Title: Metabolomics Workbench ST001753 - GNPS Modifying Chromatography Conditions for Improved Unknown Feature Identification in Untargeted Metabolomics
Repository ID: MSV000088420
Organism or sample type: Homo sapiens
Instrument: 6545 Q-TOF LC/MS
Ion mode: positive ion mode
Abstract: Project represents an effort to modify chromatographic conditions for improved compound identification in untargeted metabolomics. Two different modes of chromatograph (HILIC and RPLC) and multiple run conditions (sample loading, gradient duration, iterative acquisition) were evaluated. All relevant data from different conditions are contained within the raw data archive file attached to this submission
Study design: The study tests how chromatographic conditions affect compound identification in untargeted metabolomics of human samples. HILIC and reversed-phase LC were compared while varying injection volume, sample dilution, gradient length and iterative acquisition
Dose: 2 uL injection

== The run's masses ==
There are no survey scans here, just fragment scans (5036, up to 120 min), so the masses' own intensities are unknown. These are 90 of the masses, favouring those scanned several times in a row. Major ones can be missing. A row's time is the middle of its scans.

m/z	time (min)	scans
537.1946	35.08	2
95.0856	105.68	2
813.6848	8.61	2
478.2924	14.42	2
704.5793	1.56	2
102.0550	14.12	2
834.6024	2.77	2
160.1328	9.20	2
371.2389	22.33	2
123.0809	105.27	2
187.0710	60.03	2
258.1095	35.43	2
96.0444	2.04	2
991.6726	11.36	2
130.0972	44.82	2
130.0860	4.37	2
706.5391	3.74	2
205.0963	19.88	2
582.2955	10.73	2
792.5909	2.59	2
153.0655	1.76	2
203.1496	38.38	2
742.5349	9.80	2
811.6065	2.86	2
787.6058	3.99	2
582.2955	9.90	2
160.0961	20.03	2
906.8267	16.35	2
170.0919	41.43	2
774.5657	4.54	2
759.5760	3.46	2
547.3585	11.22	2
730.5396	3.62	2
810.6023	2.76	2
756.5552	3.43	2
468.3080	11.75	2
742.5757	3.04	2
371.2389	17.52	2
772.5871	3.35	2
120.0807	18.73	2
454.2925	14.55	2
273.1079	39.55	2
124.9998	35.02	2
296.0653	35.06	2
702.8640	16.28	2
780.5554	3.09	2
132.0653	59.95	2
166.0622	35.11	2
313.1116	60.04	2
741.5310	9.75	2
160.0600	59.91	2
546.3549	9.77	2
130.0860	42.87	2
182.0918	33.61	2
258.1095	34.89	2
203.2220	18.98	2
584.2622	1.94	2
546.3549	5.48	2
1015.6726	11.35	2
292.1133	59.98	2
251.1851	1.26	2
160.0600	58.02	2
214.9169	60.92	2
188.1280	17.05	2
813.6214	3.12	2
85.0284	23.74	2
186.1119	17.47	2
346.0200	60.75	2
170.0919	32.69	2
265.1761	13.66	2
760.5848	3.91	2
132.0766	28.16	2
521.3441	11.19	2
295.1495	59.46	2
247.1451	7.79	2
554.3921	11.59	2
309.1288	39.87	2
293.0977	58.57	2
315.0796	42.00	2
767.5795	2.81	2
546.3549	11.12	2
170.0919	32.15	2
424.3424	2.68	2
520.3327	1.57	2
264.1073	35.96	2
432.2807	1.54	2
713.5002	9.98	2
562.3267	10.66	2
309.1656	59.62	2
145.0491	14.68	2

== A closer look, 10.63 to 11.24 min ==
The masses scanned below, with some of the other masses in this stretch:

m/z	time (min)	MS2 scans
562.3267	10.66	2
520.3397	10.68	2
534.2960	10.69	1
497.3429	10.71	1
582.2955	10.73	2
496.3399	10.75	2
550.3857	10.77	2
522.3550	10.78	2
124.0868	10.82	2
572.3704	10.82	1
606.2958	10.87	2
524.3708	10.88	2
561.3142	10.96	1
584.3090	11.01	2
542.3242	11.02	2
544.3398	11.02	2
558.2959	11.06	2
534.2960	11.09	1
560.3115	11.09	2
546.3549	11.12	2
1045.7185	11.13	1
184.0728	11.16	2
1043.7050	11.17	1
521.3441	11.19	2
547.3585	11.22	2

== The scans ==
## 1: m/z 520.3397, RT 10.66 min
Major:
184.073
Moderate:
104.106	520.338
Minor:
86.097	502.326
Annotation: lysophosphatidylcholine; LPC 18:2; C26H50NO7P; [M+H]+.
Peaks: 520.338: C26H51NO7P+ precursor | 502.326: C26H49NO6P+ (loss of H2O) | 184.073: C5H15NO4P+ | 104.106: C5H14NO+ | 86.097: C5H12N+

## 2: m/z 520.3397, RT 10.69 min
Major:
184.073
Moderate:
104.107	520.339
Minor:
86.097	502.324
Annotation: [M+H]+ of LPC 18:2, C26H50NO7P (rule-based lipid annotation).
Peaks: 520.339: C26H51NO7P+ precursor | 184.073: C5H15NO4P+ | 104.107: C5H14NO+ | 86.097: C5H12N+

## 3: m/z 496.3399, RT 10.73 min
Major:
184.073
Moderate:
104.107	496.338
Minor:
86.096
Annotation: LPC 16:0, C24H50NO7P, [M+H]+; lysophosphatidylcholine by its class-specific fragments.
Peaks: 496.338: C24H51NO7P+ precursor | 184.073: C5H15NO4P+ | 104.107: C5H14NO+ | 86.096: C5H12N+

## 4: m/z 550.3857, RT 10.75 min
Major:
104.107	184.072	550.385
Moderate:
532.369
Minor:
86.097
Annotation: Lipid: LPC 20:1 (C28H56NO7P, [M+H]+).
Peaks: 550.385: C28H57NO7P+ precursor | 104.107: C5H14NO+ | 86.097: C5H12N+

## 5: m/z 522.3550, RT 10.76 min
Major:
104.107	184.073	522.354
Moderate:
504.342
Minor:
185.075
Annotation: Level 3: LPC 18:1 | C26H52NO7P | [M+H]+.
Peaks: 522.354: C26H53NO7P+ precursor | 504.342: C26H51NO6P+ (loss of H2O) | 184.073: C5H15NO4P+ | 104.107: C5H14NO+

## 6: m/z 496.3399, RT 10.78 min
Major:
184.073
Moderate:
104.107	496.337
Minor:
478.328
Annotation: LPC 16:0, C24H50NO7P, [M+H]+; lysophosphatidylcholine by its class-specific fragments.
Peaks: 496.337: C24H51NO7P+ precursor | 478.328: C24H49NO6P+ (loss of H2O) | 184.073: C5H15NO4P+ | 104.107: C5H14NO+

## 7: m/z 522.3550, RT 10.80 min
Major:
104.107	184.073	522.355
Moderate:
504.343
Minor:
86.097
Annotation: LPC 18:1, C26H52NO7P, [M+H]+; lysophosphatidylcholine by its class-specific fragments.
Peaks: 522.355: C26H53NO7P+ precursor | 504.343: C26H51NO6P+ (loss of H2O) | 184.073: C5H15NO4P+ | 104.107: C5H14NO+ | 86.097: C5H12N+

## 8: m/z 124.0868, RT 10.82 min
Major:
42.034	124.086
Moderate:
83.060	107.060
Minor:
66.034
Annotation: Ion formula C6H10N3+; adduct and structure open.
Peaks: 124.086: C6H10N3+ precursor | 107.060: C6H7N2+ (loss of NH3) | 83.060: C4H7N2+ (loss of C2H3N) | 66.034: C4H4N+ (loss of C2H6N2) | 42.034: C2H4N+ (loss of C4H6N2)

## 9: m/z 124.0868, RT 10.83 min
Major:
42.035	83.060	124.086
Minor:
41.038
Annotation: Ion formula C6H10N3+; adduct and structure open.
Peaks: 124.086: C6H10N3+ precursor | 83.060: C4H7N2+ (loss of C2H3N) | 42.035: C2H4N+ (loss of C4H6N2) | 41.038: C3H5+ (loss of C3H5N3)

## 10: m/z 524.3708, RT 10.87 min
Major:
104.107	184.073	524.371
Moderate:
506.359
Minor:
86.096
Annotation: Level 3: LPC 18:0 | C26H54NO7P | [M+H]+.
Peaks: 524.371: C26H55NO7P+ precursor | 506.359: C26H53NO6P+ (loss of H2O) | 184.073: C5H15NO4P+ | 104.107: C5H14NO+ | 86.096: C5H12N+

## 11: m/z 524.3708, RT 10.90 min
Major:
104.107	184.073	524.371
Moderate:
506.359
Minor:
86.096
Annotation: Level 3: LPC 18:0 | C26H54NO7P | [M+H]+.
Peaks: 524.371: C26H55NO7P+ precursor | 506.359: C26H53NO6P+ (loss of H2O) | 184.073: C5H15NO4P+ | 104.107: C5H14NO+ | 86.096: C5H12N+

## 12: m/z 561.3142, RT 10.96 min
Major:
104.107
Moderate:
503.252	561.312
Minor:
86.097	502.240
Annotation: Ion formula probably C26H52KNO7P+. The selected precursor is its M+1 isotope peak.

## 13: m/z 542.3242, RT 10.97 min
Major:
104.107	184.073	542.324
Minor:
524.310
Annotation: [M+H]+ of LPC 20:5, C28H48NO7P; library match, given at the level the spectrum supports. Class: lysophosphatidylcholine.
Peaks: 542.324: C28H49NO7P+ precursor | 524.310: C28H47NO6P+ (loss of H2O) | 184.073: C5H15NO4P+ | 104.107: C5H14NO+

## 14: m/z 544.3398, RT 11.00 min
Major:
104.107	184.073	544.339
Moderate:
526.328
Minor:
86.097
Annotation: lysophosphatidylcholine; LPC 20:4; C28H50NO7P; [M+H]+.
Peaks: 544.339: C28H51NO7P+ precursor | 526.328: C28H49NO6P+ (loss of H2O) | 184.073: C5H15NO4P+ | 104.107: C5H14NO+ | 86.097: C5H12N+

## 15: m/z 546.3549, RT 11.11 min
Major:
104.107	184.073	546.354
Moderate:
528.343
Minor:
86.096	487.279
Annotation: Ion C28H53NO7P+, likely [M+H]+ of C28H52NO7P; structure open. Class: Glycerophospholipids.
Peaks: 546.354: C28H53NO7P+ precursor | 528.343: C28H51NO6P+ (loss of H2O) | 487.279: C25H44O7P+ (loss of C3H9N) | 184.073: C5H15NO4P+ | 104.107: C5H14NO+ | 86.096: C5H12N+

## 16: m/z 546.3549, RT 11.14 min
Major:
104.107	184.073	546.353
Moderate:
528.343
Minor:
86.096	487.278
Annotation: Ion formula probably C26H54NNaO7P+. Class: Glycerophospholipids.
Peaks: 546.353: C26H54NNaO7P+ precursor | 528.343: C26H52NNaO6P+ (loss of H2O) | 487.278: C23H45NaO7P+ (loss of C3H9N) | 104.107: C5H14NO+ | 86.096: C5H12N+

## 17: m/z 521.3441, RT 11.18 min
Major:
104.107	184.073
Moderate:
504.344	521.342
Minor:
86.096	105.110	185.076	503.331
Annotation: By mass alone: 104.107 C5H14NO+, 86.096 C5H12N+.

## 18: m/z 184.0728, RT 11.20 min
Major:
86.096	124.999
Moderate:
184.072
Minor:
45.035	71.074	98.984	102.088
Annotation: Ion formula C5H15NO4P+; adduct and structure open.
Peaks: 184.072: C5H15NO4P+ precursor | 124.999: C2H6O4P+ (loss of C3H9N) | 98.984: H4O4P+ (loss of C5H11N) | 86.096: C5H12N+ (loss of H3PO4)

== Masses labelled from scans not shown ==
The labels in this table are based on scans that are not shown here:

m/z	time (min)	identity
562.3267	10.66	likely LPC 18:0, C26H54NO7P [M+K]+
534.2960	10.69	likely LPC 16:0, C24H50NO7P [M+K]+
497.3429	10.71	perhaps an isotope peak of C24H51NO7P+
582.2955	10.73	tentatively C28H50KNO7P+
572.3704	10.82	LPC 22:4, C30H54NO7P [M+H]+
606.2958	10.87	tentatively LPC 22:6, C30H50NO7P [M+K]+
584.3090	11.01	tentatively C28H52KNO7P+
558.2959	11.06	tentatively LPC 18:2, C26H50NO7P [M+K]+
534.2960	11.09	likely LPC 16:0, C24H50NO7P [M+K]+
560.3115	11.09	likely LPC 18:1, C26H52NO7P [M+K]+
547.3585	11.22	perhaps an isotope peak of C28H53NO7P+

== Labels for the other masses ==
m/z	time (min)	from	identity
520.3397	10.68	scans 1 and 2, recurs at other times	LPC 18:2, C26H50NO7P [M+H]+ (perhaps background, or a peak's tail)
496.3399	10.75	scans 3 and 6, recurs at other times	LPC 16:0, C24H50NO7P [M+H]+ (perhaps background, or a peak's tail)
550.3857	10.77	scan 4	LPC 20:1, C28H56NO7P [M+H]+
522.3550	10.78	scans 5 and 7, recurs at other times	LPC 18:1, C26H52NO7P [M+H]+ (perhaps background, or a peak's tail)
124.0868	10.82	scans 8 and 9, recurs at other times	C6H10N3+ (perhaps background, or a peak's tail)
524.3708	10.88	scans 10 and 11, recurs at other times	LPC 18:0, C26H54NO7P [M+H]+ (perhaps background, or a peak's tail)
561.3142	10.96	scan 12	perhaps an isotope peak of C26H52KNO7P+
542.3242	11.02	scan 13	putatively LPC 20:5, C28H48NO7P [M+H]+
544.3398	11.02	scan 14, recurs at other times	LPC 20:4, C28H50NO7P [M+H]+ (perhaps background, or a peak's tail)
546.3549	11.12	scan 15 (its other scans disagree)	probably C28H52NO7P [M+H]+
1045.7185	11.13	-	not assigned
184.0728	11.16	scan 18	C5H15NO4P+
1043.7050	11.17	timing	probably [2M+H]+ of the molecule that gives 560.3115 (likely LPC 18:1)
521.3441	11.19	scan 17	not assigned

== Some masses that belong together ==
- At 11.09 min, 2 masses probably come from one molecule, likely LPC 18:1 (C26H52NO7P): 560.3115 [M+K]+ and 1043.7050 [2M+H]+.